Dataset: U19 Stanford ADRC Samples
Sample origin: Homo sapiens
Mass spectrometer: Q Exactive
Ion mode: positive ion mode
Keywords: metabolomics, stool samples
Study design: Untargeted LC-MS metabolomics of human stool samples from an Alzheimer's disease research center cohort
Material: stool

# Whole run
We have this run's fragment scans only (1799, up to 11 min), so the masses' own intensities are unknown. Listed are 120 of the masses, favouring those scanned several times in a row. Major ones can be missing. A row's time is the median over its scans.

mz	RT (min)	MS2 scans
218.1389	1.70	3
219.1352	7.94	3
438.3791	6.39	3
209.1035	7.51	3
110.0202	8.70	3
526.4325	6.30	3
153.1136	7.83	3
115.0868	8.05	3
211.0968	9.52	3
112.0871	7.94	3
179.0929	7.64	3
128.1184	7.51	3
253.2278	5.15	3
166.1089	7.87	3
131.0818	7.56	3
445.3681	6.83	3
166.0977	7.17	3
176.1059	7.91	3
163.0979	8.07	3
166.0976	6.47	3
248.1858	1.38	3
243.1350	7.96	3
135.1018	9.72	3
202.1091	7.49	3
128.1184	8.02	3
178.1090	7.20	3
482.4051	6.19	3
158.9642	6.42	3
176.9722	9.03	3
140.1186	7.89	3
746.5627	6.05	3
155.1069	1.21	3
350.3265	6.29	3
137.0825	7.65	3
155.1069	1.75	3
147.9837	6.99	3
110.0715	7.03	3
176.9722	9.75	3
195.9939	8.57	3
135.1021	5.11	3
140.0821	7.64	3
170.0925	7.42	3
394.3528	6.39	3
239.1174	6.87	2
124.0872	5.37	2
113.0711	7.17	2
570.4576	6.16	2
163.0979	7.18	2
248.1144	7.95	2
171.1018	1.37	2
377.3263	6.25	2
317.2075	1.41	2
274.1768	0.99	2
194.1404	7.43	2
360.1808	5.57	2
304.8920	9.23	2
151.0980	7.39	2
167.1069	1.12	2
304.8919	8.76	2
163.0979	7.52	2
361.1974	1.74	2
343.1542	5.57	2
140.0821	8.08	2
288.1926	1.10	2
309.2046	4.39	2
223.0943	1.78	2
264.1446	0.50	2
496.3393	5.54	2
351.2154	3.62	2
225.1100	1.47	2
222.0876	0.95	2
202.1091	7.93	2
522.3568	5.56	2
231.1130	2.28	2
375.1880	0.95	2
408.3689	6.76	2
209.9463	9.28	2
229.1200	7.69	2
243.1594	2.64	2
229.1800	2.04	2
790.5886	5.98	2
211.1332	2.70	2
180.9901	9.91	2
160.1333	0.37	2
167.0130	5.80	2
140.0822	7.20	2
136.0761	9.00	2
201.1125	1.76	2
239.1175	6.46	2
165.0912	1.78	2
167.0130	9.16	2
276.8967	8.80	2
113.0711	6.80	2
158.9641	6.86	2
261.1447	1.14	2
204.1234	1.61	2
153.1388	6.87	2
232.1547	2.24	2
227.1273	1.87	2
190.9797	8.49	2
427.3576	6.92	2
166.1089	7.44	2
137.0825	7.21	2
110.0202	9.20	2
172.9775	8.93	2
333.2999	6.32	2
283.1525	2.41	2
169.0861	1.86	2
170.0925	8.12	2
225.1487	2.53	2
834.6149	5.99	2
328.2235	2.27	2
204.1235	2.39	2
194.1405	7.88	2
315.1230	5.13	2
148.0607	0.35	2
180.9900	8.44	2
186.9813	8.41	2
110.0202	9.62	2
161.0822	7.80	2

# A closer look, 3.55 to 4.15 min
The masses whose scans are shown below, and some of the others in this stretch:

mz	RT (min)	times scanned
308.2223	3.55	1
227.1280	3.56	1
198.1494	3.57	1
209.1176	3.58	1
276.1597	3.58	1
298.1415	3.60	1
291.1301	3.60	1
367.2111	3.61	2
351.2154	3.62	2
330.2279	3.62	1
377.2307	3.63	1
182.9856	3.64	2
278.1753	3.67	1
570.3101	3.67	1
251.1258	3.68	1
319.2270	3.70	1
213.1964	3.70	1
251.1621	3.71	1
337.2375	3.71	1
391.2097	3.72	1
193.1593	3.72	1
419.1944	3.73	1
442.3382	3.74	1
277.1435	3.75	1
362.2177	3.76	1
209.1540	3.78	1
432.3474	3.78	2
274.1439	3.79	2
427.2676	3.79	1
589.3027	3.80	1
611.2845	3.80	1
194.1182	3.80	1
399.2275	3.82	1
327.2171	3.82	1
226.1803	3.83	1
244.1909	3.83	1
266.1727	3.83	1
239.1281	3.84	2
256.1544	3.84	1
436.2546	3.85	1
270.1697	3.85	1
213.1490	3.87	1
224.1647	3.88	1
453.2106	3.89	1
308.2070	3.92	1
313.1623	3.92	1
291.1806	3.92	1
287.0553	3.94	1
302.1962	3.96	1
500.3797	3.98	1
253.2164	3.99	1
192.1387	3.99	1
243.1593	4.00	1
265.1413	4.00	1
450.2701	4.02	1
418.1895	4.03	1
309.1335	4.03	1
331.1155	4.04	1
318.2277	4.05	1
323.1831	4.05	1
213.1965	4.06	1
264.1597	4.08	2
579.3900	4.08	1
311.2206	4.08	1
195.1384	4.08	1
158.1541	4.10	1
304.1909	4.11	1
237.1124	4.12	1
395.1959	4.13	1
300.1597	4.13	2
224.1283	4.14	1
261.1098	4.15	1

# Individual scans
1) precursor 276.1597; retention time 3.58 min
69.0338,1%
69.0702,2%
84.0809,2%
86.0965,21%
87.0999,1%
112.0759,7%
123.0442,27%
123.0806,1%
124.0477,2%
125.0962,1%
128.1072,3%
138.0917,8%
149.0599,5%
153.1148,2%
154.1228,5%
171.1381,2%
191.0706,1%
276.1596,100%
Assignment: Level 3: related to the [M+H]+ ion of Piperanine, O=C(C=CCCc1ccc2c(c1)OCO2)N1CCCCC1, with -C (-12.0000 Da). Formula C16H21NO3, [M+H]+. The link is tentative.
Peak formulas, by exact mass: m/z 69.0702 C5H9+; m/z 84.0809 C5H10N+; m/z 86.0965 C5H12N+; m/z 112.0759 C6H10NO+; m/z 123.0442 C7H7O2+; m/z 128.1072 C7H14NO+; m/z 138.0917 C8H12NO+; m/z 149.0599 C9H9O2+; m/z 154.1228 C9H16NO+; m/z 191.0706 C11H11O3+ (C5H11N lost); m/z 276.1596 precursor

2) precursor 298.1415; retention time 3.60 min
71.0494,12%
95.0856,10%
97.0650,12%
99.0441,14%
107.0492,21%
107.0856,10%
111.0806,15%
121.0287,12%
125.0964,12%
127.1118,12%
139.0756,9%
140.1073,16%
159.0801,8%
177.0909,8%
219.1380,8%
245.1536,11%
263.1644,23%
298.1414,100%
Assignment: Comes out with scan 1, and the two masses fit one molecule, C16H21NO3, as [M+H]+ there and [M+Na]+ here. So this ion is probably C16H21NNaO3+.
Peak formulas, by exact mass: m/z 71.0494 C4H7O+; m/z 95.0856 C7H11+; m/z 97.0650 C6H9O+; m/z 99.0441 C5H7O2+; m/z 107.0492 C7H7O+; m/z 107.0856 C8H11+; m/z 111.0806 C7H11O+; m/z 121.0287 C7H5O2+; m/z 125.0964 C8H13O+; m/z 127.1118 C8H15O+; m/z 139.0756 C8H11O2+; m/z 140.1073 C8H14NO+; m/z 159.0801 C11H11O+; m/z 177.0909 C11H13O2+; m/z 219.1380 C14H19O2+ (C2H2NNaO lost); m/z 245.1536 C16H21O2+ (NNaO lost); m/z 298.1414 precursor

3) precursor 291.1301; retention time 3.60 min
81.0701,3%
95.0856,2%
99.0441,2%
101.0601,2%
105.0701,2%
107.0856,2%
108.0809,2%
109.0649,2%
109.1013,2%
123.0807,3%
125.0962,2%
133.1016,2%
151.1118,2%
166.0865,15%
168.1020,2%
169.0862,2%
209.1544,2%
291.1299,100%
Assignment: Tentative formulas, best first: C10H19N4O6+ 0.63. The first would be C10H18N4O6 as [M+H]+. Under C10H19N4O6+: peaks explained: 168.1020 C9H14NO2+, 166.0865 C9H12NO2+, 125.0962 C8H13O+, 123.0807 C8H11O+, 109.1013 C8H13+, 109.0649 C7H9O+, 108.0809 C7H10N+, 107.0856 C8H11+, 105.0701 C8H9+, 101.0601 C5H9O2+, 99.0441 C5H7O2+, 95.0856 C7H11+, 81.0701 C6H9+.

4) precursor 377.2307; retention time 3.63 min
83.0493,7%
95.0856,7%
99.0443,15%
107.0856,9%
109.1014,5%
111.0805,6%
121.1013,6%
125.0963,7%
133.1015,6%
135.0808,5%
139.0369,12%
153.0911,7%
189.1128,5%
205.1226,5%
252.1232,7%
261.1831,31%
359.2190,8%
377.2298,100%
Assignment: Likely formula C20H34O5 ([M+Na]+, ion C20H34NaO5+). (p = 0.93).
Peak formulas, by exact mass: m/z 83.0493 C5H7O+; m/z 95.0856 C7H11+; m/z 99.0443 C5H7O2+; m/z 107.0856 C8H11+; m/z 109.1014 C8H13+; m/z 111.0805 C7H11O+; m/z 121.1013 C9H13+; m/z 125.0963 C8H13O+; m/z 133.1015 C10H13+; m/z 135.0808 C9H11O+; m/z 139.0369 C5H8NaO3+; m/z 153.0911 C9H13O2+; m/z 189.1128 C9H17O4+; m/z 205.1226 C13H17O2+; m/z 261.1831 C15H26NaO2+; m/z 359.2190 C20H32NaO4+ (H2O lost); m/z 377.2298 precursor

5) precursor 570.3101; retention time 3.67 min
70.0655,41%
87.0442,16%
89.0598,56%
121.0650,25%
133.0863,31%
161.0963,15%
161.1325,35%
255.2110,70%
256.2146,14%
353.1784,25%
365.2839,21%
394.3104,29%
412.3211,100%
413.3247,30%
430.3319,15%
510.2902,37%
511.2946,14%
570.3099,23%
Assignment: Likely formula C29H47NO8S ([M+H]+, ion C29H48NO8S+). (p = 0.94).
Peak formulas, by exact mass: m/z 70.0655 C4H8N+; m/z 87.0442 C4H7O2+; m/z 121.0650 C8H9O+; m/z 161.0963 C11H13O+; m/z 161.1325 C12H17+; m/z 255.2110 C19H27+; m/z 353.1784 C19H29O4S+; m/z 365.2839 C26H37O+; m/z 394.3104 C27H40NO+; m/z 412.3211 C27H42NO2+; m/z 430.3319 C27H44NO3+; m/z 510.2902 C27H44NO6S+ (C2H4O2 lost); m/z 570.3099 precursor

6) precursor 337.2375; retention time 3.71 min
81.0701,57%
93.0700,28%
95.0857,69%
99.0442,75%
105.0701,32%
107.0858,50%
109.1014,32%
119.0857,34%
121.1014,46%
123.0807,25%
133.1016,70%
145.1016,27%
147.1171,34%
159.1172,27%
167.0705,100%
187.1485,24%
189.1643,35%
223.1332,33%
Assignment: Likely formula C20H32O4 ([M+H]+, ion C20H33O4+). (p = 0.84).
Peak formulas, by exact mass: m/z 81.0701 C6H9+; m/z 93.0700 C7H9+; m/z 95.0857 C7H11+; m/z 99.0442 C5H7O2+; m/z 105.0701 C8H9+; m/z 107.0858 C8H11+; m/z 109.1014 C8H13+; m/z 119.0857 C9H11+; m/z 121.1014 C9H13+; m/z 123.0807 C8H11O+; m/z 133.1016 C10H13+; m/z 145.1016 C11H13+; m/z 147.1171 C11H15+; m/z 159.1172 C12H15+; m/z 167.0705 C9H11O3+; m/z 187.1485 C14H19+; m/z 189.1643 C14H21+; m/z 223.1332 C13H19O3+

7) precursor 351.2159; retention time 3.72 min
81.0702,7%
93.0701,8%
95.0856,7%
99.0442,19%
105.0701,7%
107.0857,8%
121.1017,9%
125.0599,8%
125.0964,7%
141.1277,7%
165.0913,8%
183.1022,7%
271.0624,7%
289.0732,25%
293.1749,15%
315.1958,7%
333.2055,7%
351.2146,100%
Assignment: Precursor loses H2O to 333.2055, 2 H2O to 315.1958. Small ions: 141.1277 C9H17O+, 125.0964 C8H13O+, 125.0599 C7H9O2+, 121.1017 C9H13+, 107.0857 C8H11+, 105.0701 C8H9+, 99.0442 C5H7O2+, 95.0856 C7H11+, 93.0701 C7H9+, 81.0702 C6H9+.

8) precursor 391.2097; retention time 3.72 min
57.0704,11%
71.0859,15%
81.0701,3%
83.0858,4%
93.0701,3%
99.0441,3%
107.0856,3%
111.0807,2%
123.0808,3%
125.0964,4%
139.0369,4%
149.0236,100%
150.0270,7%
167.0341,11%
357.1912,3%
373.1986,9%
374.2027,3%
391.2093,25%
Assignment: Best ion formula, uncertain: C20H32NaO6+. (p = 0.67).
Peak formulas, by exact mass: m/z 57.0704 C4H9+; m/z 71.0859 C5H11+; m/z 149.0236 C8H5O3+; m/z 167.0341 C8H7O4+; m/z 373.1986 C20H30NaO5+ (H2O lost); m/z 391.2093 precursor

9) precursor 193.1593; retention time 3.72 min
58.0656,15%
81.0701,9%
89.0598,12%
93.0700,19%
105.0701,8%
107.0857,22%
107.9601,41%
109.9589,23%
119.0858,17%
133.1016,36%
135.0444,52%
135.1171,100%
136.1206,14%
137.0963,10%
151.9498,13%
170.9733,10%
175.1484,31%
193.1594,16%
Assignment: Likely formula C13H20O ([M+H]+, ion C13H21O+). A better scan would help confirm this. (p = 0.74).
Peak formulas, by exact mass: m/z 81.0701 C6H9+; m/z 93.0700 C7H9+; m/z 105.0701 C8H9+ (C5H12O lost); m/z 107.0857 C8H11+ (C5H10O lost); m/z 119.0858 C9H11+ (C4H10O lost); m/z 133.1016 C10H13+ (C3H8O lost); m/z 135.1171 C10H15+ (C3H6O lost); m/z 137.0963 C9H13O+ (C4H8 lost); m/z 175.1484 C13H19+ (H2O lost); m/z 193.1594 precursor
Chance of each structure for C13H20O [M+H]+: Ionone, CC(=O)C=CC1C(C)=CCCC1(C)C (9%); 1-(3-methyl-6-prop-1-en-2-ylcyclohex-2-en-1-yl)propan-2-one, C=C(C)C1CCC(C)=CC1CC(C)=O (5%); pseudoionone, CC(=O)C=CC=C(C)CCC=C(C)C (3%); something else (83%)

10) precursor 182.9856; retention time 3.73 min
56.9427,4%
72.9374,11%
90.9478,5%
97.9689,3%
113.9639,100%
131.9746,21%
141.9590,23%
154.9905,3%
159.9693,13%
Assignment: Likely inorganic or metal-containing ion. (p = 0.80)

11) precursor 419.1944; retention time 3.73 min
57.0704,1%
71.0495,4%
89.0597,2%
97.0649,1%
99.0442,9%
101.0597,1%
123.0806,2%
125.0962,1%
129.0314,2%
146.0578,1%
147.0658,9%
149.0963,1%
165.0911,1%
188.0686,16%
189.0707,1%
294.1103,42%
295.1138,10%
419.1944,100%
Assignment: Best ion formula, uncertain: C23H28N2NaO4+. (p = 0.60).
Peak formulas, by exact mass: m/z 71.0495 C4H7O+; m/z 99.0442 C5H7O2+; m/z 147.0658 C6H11O4+; m/z 188.0686 C9H11NNaO2+; m/z 294.1103 C16H17NNaO3+; m/z 419.1944 precursor

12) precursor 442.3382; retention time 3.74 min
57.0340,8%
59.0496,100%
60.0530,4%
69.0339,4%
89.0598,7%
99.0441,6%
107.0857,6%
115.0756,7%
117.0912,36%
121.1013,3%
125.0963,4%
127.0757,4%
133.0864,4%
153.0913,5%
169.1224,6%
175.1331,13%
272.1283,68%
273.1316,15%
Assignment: [M+NH4]+ of C21H44O8, probably PPG (7), CC(O)COC(C)COC(C)COC(C)COC(C)COC(C)COC(C)CO. (p = 0.83). Likely class: Organooxygen compounds.
Peak formulas, by exact mass: m/z 57.0340 C3H5O+; m/z 59.0496 C3H7O+; m/z 69.0339 C4H5O+; m/z 89.0598 C4H9O2+ (*COC(C)CO); m/z 99.0441 C5H7O2+; m/z 107.0857 C8H11+; m/z 115.0756 C6H11O2+; m/z 117.0912 C6H13O2+; m/z 133.0864 C6H13O3+; m/z 153.0913 C9H13O2+; m/z 169.1224 C10H17O2+; m/z 175.1331 C9H19O3+
Chance of each structure for C21H44O8 [M+NH4]+: PPG (7), CC(O)COC(C)COC(C)COC(C)COC(C)COC(C)COC(C)CO (83%); something else (17%)

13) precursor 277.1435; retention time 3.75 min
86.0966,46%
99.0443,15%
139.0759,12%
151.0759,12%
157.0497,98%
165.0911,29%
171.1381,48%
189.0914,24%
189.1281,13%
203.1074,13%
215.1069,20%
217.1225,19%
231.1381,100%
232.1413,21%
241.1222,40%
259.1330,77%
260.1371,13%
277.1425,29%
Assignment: Precursor loses H2O to 259.1330, 2 H2O to 241.1222, CH2O2 to 231.1381, C2H4O2 to 217.1225. Small ions: 171.1381 C10H19O2+, 157.0497 C7H9O4+, 151.0759 C9H11O2+, 139.0759 C8H11O2+, 99.0443 C5H7O2+, 86.0966 C5H12N+. Possible markers: 86.0966 (leucine or isoleucine immonium).

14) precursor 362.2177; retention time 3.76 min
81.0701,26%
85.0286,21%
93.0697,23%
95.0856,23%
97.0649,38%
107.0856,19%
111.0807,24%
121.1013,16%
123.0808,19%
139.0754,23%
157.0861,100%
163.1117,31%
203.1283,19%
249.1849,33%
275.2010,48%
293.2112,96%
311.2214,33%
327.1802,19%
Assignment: Likely formula C17H28O7 ([M+NH4]+, ion C17H32NO7+). A better scan would help confirm this. (p = 0.90).
Peak formulas, by exact mass: m/z 81.0701 C6H9+; m/z 85.0286 C4H5O2+; m/z 93.0697 C7H9+; m/z 95.0856 C7H11+; m/z 97.0649 C6H9O+; m/z 107.0856 C8H11+; m/z 111.0807 C7H11O+; m/z 121.1013 C9H13+; m/z 123.0808 C8H11O+; m/z 139.0754 C8H11O2+; m/z 157.0861 C8H13O3+; m/z 163.1117 C11H15O+; m/z 203.1283 C10H19O4+; m/z 249.1849 C16H25O2+; m/z 327.1802 C17H27O6+ (H2O + NH3 lost)
Chance of each structure for C17H28O7 [M+NH4]+: Monic acid A, CC(=CC(=O)O)CC1OCC(CC2OC2C(C)C(C)O)C(O)C1O (25%); something else (75%)

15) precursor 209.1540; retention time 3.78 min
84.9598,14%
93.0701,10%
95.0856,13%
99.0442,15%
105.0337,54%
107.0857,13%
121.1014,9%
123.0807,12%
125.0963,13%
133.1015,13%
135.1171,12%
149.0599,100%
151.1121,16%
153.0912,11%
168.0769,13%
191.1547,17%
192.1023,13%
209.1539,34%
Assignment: Ion formula C13H21O2+; adduct and structure open. (p = 0.99).
Peak formulas, by exact mass: m/z 93.0701 C7H9+; m/z 95.0856 C7H11+; m/z 99.0442 C5H7O2+; m/z 105.0337 C7H5O+; m/z 107.0857 C8H11+; m/z 121.1014 C9H13+ (C4H8O2 lost); m/z 123.0807 C8H11O+ (C5H10O lost); m/z 125.0963 C8H13O+ (C5H8O lost); m/z 133.1015 C10H13+ (C3H8O2 lost); m/z 135.1171 C10H15+ (C3H6O2 lost); m/z 151.1121 C10H15O+ (C3H6O lost); m/z 153.0912 C9H13O2+ (C4H8 lost); m/z 209.1539 precursor
Chance of each structure for C13H20O2 [M+H]+: CC(=O)C=CC12OC1(C)CCCC2(C)C (47%); hydroxy-beta-ionone, CC(=O)C=CC1=C(C)CC(O)CC1(C)C (5%); CC1=CC(=O)CC(C)(C)C1C=CC(C)O (4%); something else (44%)

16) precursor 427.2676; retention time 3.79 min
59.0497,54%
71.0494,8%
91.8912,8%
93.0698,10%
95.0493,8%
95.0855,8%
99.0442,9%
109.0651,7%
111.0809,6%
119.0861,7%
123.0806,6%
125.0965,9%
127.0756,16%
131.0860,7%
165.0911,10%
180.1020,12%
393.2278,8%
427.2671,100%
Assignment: A weak lead: MG 18:1;O3, C21H40O7, [M+Na]+. This ion alone may not settle the call. (p = 0.68).
Peak formulas, by exact mass: m/z 59.0497 C3H7O+; m/z 71.0494 C4H7O+; m/z 93.0698 C7H9+; m/z 95.0493 C6H7O+; m/z 95.0855 C7H11+; m/z 99.0442 C5H7O2+; m/z 109.0651 C7H9O+; m/z 111.0809 C7H11O+; m/z 119.0861 C9H11+; m/z 123.0806 C8H11O+; m/z 125.0965 C8H13O+; m/z 127.0756 C7H11O2+; m/z 131.0860 C10H11+; m/z 165.0911 C10H13O2+; m/z 427.2671 precursor

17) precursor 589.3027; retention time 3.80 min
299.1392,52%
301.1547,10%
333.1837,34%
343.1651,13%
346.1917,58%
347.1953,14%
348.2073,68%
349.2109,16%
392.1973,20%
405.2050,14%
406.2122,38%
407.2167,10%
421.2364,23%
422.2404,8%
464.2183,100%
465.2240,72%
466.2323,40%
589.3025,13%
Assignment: Likely formula C33H40N4O6 ([M+H]+, ion C33H41N4O6+). (p = 0.82). Likely class: Tetrapyrroles and derivatives.
Peak formulas, by exact mass: m/z 299.1392 C17H19N2O3+; m/z 301.1547 C17H21N2O3+; m/z 333.1837 C21H23N3O+•; m/z 343.1651 C19H23N2O4+; m/z 346.1917 C22H24N3O+; m/z 348.2073 C22H26N3O+; m/z 392.1973 C23H26N3O3+; m/z 405.2050 C24H27N3O3+•; m/z 406.2122 C24H28N3O3+; m/z 421.2364 C25H31N3O3+•; m/z 464.2183 C26H30N3O5+; m/z 589.3025 precursor
Chance of each structure for C33H40N4O6 [M+H]+: CC=C1C(=CC2=NC(=Cc3[nH]c(CC4NC(=O)C(CC)=C4C)c(C)c3CCC(=O)O)C(CCC(=O)O)=C2C)NC(=O)C1C (in silico) (10%); something else (90%)

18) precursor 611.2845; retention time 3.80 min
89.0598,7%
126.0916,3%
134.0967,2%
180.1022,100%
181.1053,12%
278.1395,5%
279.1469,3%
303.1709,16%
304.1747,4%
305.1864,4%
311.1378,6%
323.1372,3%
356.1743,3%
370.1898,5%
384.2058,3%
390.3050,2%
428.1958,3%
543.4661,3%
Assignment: Comes out with scan 17, and the two masses fit one molecule, C33H40N4O6, as [M+H]+ there and [M+Na]+ here. So this ion is probably C33H40N4NaO6+.
Peak formulas, by exact mass: m/z 180.1022 C10H14NO2+; m/z 278.1395 C15H20NO4+; m/z 303.1709 C17H23N2O3+; m/z 311.1378 C16H20N2NaO3+; m/z 370.1898 C22H25N3NaO+
Chance of each structure for C33H40N4O6 [M+Na]+: C=CC1=C(C)C(Cc2[nH]c(Cc3[nH]c(CC4NC(=O)C(C)=C4C=C)c(C)c3CCC(=O)O)c(CCC(=O)O)c2C)NC1=O (23%); something else (77%)

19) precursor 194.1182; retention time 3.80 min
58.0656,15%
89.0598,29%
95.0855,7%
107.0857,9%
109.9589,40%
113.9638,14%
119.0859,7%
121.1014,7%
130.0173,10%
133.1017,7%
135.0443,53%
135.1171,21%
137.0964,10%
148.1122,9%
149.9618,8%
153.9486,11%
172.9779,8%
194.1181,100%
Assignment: Best ion formula, uncertain: C11H16NO2+. (p = 0.52).
Peak formulas, by exact mass: m/z 58.0656 C3H8N+; m/z 95.0855 C7H11+ (C4H5NO2 lost); m/z 107.0857 C8H11+ (C3H5NO2 lost); m/z 119.0859 C9H11+ (C2H5NO2 lost); m/z 121.1014 C9H13+ (C2H3NO2 lost); m/z 133.1017 C10H13+ (CH3NO2 lost); m/z 135.0443 C8H7O2+ (C3H9N lost); m/z 135.1171 C10H15+ (CHNO2 lost); m/z 137.0964 C9H13O+ (C2H3NO lost); m/z 148.1122 C10H14N+ (CH2O2 lost); m/z 194.1181 precursor
Chance of each structure: (4-carboxyphenyl)methyl-trimethylazanium, C[N+](C)(C)Cc1ccc(C(=O)O)cc1 as [M]+ (24%); 1,3-Benzodioxolylbutanamine, CCC(N)Cc1ccc2c(c1)OCO2 as [M+H]+ (8%); something else (68%)

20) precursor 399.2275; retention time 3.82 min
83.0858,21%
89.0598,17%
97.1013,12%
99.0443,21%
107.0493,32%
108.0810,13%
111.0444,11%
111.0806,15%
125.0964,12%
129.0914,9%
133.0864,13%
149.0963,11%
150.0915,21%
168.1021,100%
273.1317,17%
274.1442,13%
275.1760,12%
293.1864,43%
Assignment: Likely formula C23H30N2O4 ([M+H]+, ion C23H31N2O4+). A better scan would help confirm this. (p = 0.78).
Peak formulas, by exact mass: m/z 83.0858 C6H11+; m/z 97.1013 C7H13+; m/z 99.0443 C5H7O2+; m/z 107.0493 C7H7O+; m/z 108.0810 C7H10N+; m/z 111.0444 C6H7O2+; m/z 111.0806 C7H11O+; m/z 125.0964 C8H13O+; m/z 129.0914 C7H13O2+; m/z 149.0963 C10H13O+; m/z 150.0915 C9H12NO+; m/z 168.1021 C9H14NO2+; m/z 274.1442 C16H20NO3+; m/z 275.1760 C16H23N2O2+; m/z 293.1864 C16H25N2O3+

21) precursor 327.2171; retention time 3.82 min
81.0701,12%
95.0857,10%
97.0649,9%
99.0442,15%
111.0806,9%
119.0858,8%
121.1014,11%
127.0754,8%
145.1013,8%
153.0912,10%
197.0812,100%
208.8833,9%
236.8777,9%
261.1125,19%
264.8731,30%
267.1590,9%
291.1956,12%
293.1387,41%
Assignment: Best ion formula, uncertain: C18H31O5+. (p = 0.59).
Peak formulas, by exact mass: m/z 81.0701 C6H9+; m/z 95.0857 C7H11+; m/z 97.0649 C6H9O+; m/z 99.0442 C5H7O2+; m/z 111.0806 C7H11O+; m/z 119.0858 C9H11+; m/z 121.1014 C9H13+; m/z 127.0754 C7H11O2+; m/z 145.1013 C11H13+; m/z 153.0912 C9H13O2+; m/z 197.0812 C10H13O4+; m/z 267.1590 C15H23O4+ (C3H8O lost); m/z 291.1956 C18H27O3+ (2 H2O lost)
Chance of each structure: delta14-10-PhytoF, CCC(O)C=CC1OC(C(O)CCCCCCCC(=O)O)CC1O as [M+H-H2O]+ (5%); Albocycline C, COC1C=CC(C)(O)CCC(=O)OC(C)C(C)(O)CCC=C1C as [M+H]+ (4%); ditert-butyl 2-[(1R)-3-oxocycloheptyl]propanedioate, CC(C)(C)OC(=O)C(C(=O)OC(C)(C)C)C1CCCCC(=O)C1 as [M+H]+ (4%); something else (87%)

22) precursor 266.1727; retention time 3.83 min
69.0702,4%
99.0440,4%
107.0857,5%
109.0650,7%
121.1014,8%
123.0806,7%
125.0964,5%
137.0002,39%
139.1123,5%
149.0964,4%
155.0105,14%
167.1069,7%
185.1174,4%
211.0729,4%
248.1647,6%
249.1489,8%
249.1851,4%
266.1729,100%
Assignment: Ion formula C13H25NNaO3+; adduct and structure open. This ion alone may not settle the call.

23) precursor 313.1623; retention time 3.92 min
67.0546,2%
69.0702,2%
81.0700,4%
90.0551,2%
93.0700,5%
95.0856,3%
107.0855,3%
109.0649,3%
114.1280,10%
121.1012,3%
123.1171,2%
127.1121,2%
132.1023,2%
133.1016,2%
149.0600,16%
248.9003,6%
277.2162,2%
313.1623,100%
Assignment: Likely formula C14H26O6 ([M+Na]+, ion C14H26NaO6+). This ion alone may not settle the call. (p = 0.93).
Peak formulas, by exact mass: m/z 67.0546 C5H7+; m/z 69.0702 C5H9+; m/z 81.0700 C6H9+; m/z 93.0700 C7H9+; m/z 95.0856 C7H11+; m/z 107.0855 C8H11+; m/z 109.0649 C7H9O+; m/z 121.1012 C9H13+; m/z 123.1171 C9H15+; m/z 127.1121 C8H15O+; m/z 133.1016 C10H13+; m/z 149.0600 C9H9O2+; m/z 313.1623 precursor

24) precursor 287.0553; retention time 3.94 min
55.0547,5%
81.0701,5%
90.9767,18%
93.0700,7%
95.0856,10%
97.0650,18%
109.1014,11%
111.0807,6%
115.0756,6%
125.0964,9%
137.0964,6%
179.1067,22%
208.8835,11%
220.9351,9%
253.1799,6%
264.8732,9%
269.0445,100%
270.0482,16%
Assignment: Best ion formula, uncertain: C15H11O6+. (p = 0.80).
Peak formulas, by exact mass: m/z 269.0445 C15H9O5+ (H2O lost)

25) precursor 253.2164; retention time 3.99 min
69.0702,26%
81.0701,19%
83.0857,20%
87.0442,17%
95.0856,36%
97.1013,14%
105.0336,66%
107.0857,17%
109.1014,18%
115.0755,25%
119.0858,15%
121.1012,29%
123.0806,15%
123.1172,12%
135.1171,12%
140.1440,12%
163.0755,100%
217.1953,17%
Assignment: Ion formula C16H29O2+; adduct and structure open. (p = 0.99).
Peak formulas, by exact mass: m/z 69.0702 C5H9+; m/z 81.0701 C6H9+; m/z 83.0857 C6H11+; m/z 87.0442 C4H7O2+; m/z 95.0856 C7H11+; m/z 97.1013 C7H13+; m/z 107.0857 C8H11+; m/z 109.1014 C8H13+; m/z 115.0755 C6H11O2+; m/z 119.0858 C9H11+; m/z 121.1012 C9H13+; m/z 123.0806 C8H11O+; m/z 123.1172 C9H15+; m/z 135.1171 C10H15+; m/z 217.1953 C16H25+ (2 H2O lost)

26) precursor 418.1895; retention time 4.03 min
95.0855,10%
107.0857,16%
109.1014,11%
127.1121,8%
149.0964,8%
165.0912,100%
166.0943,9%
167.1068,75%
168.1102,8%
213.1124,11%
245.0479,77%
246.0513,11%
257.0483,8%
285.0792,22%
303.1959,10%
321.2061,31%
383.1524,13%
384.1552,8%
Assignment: Likely formula C19H28O7S ([M+NH4]+, ion C19H32NO7S+). (p = 0.97).
Peak formulas, by exact mass: m/z 95.0855 C7H11+; m/z 107.0857 C8H11+; m/z 109.1014 C8H13+; m/z 127.1121 C8H15O+; m/z 149.0964 C10H13O+; m/z 165.0912 C10H13O2+; m/z 167.1068 C10H15O2+; m/z 213.1124 C11H17O4+; m/z 245.0479 C10H13O5S+; m/z 257.0483 C11H13O5S+; m/z 285.0792 C13H17O5S+; m/z 321.2061 C19H29O4+ (H3NO3S lost); m/z 383.1524 C19H27O6S+ (H2O + NH3 lost)
Chance of each structure for C19H28O7S [M+NH4]+: Cc1c(C)c2c(c(C)c1OS(=O)(=O)O)CCC(C)(CCCC(C)C(=O)O)O2 (in silico) (21%); something else (79%)

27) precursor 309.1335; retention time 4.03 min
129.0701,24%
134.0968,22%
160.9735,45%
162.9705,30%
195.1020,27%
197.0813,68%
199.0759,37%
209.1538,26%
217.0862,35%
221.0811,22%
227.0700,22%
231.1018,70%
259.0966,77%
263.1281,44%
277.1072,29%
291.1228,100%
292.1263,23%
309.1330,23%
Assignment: Likely formula C16H20O6 ([M+H]+, ion C16H21O6+). (p = 0.84).
Peak formulas, by exact mass: m/z 129.0701 C10H9+; m/z 195.1020 C11H15O3+; m/z 197.0813 C10H13O4+; m/z 199.0759 C13H11O2+; m/z 209.1538 C13H21O2+ (C3O4 lost); m/z 217.0862 C13H13O3+ (C3H8O3 lost); m/z 221.0811 C12H13O4+ (C4H8O2 lost); m/z 227.0700 C14H11O3+; m/z 231.1018 C14H15O3+ (C2H6O3 lost); m/z 259.0966 C15H15O4+; m/z 263.1281 C15H19O4+ (CH2O2 lost); m/z 277.1072 C15H17O5+ (CH4O lost); m/z 291.1228 C16H19O5+ (H2O lost); m/z 309.1330 precursor

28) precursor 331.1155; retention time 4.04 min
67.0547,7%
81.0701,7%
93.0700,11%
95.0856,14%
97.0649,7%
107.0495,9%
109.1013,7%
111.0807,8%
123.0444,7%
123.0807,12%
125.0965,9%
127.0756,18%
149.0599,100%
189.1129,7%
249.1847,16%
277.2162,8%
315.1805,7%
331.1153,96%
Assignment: Comes out with scan 27, and together they fit one molecule, C16H20O6, as [M+H]+ there and [M+Na]+ here. The ion is then C16H20NaO6+.
Peak formulas, by exact mass: m/z 67.0547 C5H7+; m/z 81.0701 C6H9+; m/z 93.0700 C7H9+; m/z 95.0856 C7H11+; m/z 97.0649 C6H9O+; m/z 107.0495 C7H7O+; m/z 109.1013 C8H13+; m/z 111.0807 C7H11O+; m/z 123.0444 C7H7O2+; m/z 123.0807 C8H11O+; m/z 125.0965 C8H13O+; m/z 127.0756 C7H11O2+; m/z 149.0599 C9H9O2+; m/z 189.1129 C9H17O4+; m/z 331.1153 precursor

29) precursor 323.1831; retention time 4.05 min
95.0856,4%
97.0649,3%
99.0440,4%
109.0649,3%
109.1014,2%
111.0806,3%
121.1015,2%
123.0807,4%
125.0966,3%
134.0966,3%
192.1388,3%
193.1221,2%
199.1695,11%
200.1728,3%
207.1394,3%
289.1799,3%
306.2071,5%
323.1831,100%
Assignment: Likely formula C16H28O5 ([M+Na]+, ion C16H28NaO5+). This ion alone may not settle the call. (p = 0.91).
Peak formulas, by exact mass: m/z 95.0856 C7H11+; m/z 97.0649 C6H9O+; m/z 99.0440 C5H7O2+; m/z 109.0649 C7H9O+; m/z 109.1014 C8H13+; m/z 111.0806 C7H11O+; m/z 121.1015 C9H13+; m/z 123.0807 C8H11O+; m/z 125.0966 C8H13O+; m/z 193.1221 C12H17O2+; m/z 199.1695 C12H23O2+; m/z 323.1831 precursor

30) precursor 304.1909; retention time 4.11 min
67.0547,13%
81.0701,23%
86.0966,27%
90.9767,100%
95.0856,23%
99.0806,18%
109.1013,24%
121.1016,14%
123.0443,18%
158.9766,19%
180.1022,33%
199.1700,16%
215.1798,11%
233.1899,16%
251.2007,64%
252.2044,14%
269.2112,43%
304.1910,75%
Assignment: Best ion formula, uncertain: C18H26NO3+. (p = 0.57).
Peak formulas, by exact mass: m/z 67.0547 C5H7+; m/z 81.0701 C6H9+; m/z 86.0966 C5H12N+; m/z 95.0856 C7H11+; m/z 99.0806 C6H11O+; m/z 109.1013 C8H13+; m/z 121.1016 C9H13+; m/z 123.0443 C7H7O2+; m/z 180.1022 C10H14NO2+; m/z 199.1700 C12H23O2+; m/z 215.1798 C16H23+ (C2H3NO3 lost); m/z 233.1899 C16H25O+ (C2HNO2 lost); m/z 304.1910 precursor

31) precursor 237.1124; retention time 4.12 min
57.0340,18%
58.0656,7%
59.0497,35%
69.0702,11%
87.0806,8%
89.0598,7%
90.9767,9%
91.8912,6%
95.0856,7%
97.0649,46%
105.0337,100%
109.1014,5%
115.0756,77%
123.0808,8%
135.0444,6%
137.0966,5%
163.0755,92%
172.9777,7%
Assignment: Likely formula C13H16O4 ([M+H]+, ion C13H17O4+). (p = 0.96). Likely class: Benzene and substituted derivatives.
Peak formulas, by exact mass: m/z 57.0340 C3H5O+; m/z 59.0497 C3H7O+; m/z 69.0702 C5H9+; m/z 87.0806 C5H11O+; m/z 89.0598 C4H9O2+; m/z 95.0856 C7H11+; m/z 97.0649 C6H9O+; m/z 105.0337 C7H5O+; m/z 109.1014 C8H13+; m/z 115.0756 C6H11O2+; m/z 123.0808 C8H11O+; m/z 135.0444 C8H7O2+; m/z 137.0966 C9H13O+; m/z 163.0755 C10H11O2+ (C3H6O2 lost)

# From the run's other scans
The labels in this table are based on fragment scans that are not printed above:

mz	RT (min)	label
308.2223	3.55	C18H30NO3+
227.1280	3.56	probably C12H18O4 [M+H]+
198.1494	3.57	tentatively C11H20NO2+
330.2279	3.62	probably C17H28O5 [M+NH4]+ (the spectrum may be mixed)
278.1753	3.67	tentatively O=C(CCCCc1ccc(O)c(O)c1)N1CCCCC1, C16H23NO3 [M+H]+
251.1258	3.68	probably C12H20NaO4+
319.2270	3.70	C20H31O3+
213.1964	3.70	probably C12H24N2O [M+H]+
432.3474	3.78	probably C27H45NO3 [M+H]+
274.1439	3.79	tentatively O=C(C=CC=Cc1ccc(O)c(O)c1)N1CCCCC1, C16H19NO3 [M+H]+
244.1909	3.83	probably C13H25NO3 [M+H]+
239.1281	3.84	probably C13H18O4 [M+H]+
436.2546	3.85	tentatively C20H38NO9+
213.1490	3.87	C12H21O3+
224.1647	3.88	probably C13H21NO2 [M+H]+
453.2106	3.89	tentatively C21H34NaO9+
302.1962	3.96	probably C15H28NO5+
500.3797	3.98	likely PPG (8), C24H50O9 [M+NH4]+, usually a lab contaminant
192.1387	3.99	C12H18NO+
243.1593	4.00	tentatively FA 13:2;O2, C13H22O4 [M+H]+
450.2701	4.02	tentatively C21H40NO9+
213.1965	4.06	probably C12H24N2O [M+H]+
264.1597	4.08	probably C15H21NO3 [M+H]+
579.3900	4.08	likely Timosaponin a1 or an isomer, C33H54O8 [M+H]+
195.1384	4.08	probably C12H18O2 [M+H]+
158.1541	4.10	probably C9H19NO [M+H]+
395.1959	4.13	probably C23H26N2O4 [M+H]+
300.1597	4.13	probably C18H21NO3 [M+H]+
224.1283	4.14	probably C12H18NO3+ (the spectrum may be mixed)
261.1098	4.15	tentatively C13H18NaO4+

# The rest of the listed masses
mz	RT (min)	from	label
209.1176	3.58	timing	probably [M+H-H2O]+ of the molecule that gives 227.1280 (C12H18O4)
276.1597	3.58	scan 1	probably C16H21NO3 [M+H]+
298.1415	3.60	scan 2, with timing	probably [M+Na]+ of the molecule that gives 276.1597 (C16H21NO3)
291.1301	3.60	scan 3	no label
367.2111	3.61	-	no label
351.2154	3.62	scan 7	no label
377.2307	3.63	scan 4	probably C20H34O5 [M+Na]+
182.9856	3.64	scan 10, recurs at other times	probably an inorganic or metal-containing ion (perhaps background, or a peak's tail)
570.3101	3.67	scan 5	probably C29H47NO8S [M+H]+
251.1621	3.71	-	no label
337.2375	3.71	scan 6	probably C20H32O4 [M+H]+
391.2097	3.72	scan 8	tentatively C20H32NaO6+
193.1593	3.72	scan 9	probably C13H20O [M+H]+
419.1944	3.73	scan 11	tentatively C23H28N2NaO4+
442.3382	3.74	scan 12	likely PPG (7), C21H44O8 [M+NH4]+, usually a lab contaminant
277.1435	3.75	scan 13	no label
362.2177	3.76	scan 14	probably C17H28O7 [M+NH4]+
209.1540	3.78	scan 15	C13H21O2+
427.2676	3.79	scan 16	tentatively MG 18:1;O3, C21H40O7 [M+Na]+
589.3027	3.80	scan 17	probably C33H40N4O6 [M+H]+
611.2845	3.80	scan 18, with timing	probably [M+Na]+ of the molecule that gives 589.3027 (C33H40N4O6)
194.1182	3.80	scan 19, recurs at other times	tentatively C11H16NO2+ (perhaps background, or a peak's tail)
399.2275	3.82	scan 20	probably C23H30N2O4 [M+H]+
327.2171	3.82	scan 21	tentatively C18H31O5+
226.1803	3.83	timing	probably [M+H-H2O]+ of the molecule that gives 244.1909 (C13H25NO3)
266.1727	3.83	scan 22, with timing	probably [M+Na]+ of the molecule that gives 244.1909 (C13H25NO3)
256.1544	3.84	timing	probably [M+NH4]+ of the molecule that gives 239.1281 (C13H18O4)
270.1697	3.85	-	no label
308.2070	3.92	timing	probably [M+NH4]+ of the molecule that gives 313.1623 (C14H26O6)
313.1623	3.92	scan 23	probably C14H26O6 [M+Na]+
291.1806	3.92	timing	probably [M+H]+ of the molecule that gives 313.1623 (C14H26O6)
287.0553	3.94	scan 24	tentatively C15H11O6+
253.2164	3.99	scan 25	C16H29O2+
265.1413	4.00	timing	probably [M+Na]+ of the molecule that gives 243.1593 (tentatively FA 13:2;O2)
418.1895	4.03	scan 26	probably C19H28O7S [M+NH4]+
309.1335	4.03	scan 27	probably C16H20O6 [M+H]+
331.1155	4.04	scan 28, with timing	probably [M+Na]+ of the molecule that gives 309.1335 (C16H20O6)
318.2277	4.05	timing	probably [M+NH4]+ of the molecule that gives 323.1831 (C16H28O5)
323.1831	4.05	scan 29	probably C16H28O5 [M+Na]+
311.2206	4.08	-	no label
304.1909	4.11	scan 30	tentatively C18H26NO3+
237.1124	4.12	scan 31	probably C13H16O4 [M+H]+

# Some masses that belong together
- At 3.56 min, 2 masses probably come from one molecule, C12H18O4: 227.1280 [M+H]+ and 209.1176 [M+H-H2O]+.
- At 3.58 min, 2 masses probably come from one molecule, C16H21NO3: 276.1597 [M+H]+ and 298.1415 [M+Na]+.
- At 3.80 min, 2 masses probably come from one molecule, C33H40N4O6: 589.3027 [M+H]+ and 611.2845 [M+Na]+.
- At 3.83 min, 3 masses probably come from one molecule, C13H25NO3: 244.1909 [M+H]+, 266.1727 [M+Na]+ and 226.1803 [M+H-H2O]+.
- At 3.84 min, 2 masses probably come from one molecule, C13H18O4: 239.1281 [M+H]+ and 256.1544 [M+NH4]+.
- At 3.92 min, 3 masses probably come from one molecule, C14H26O6: 313.1623 [M+Na]+, 291.1806 [M+H]+ and 308.2070 [M+NH4]+.
- At 4.00 min, 2 masses probably come from one molecule, tentatively FA 13:2;O2 (C13H22O4): 243.1593 [M+H]+ and 265.1413 [M+Na]+.
- At 4.03 min, 2 masses probably come from one molecule, C16H20O6: 309.1335 [M+H]+ and 331.1155 [M+Na]+.
- At 4.05 min, 2 masses probably come from one molecule, C16H28O5: 323.1831 [M+Na]+ and 318.2277 [M+NH4]+.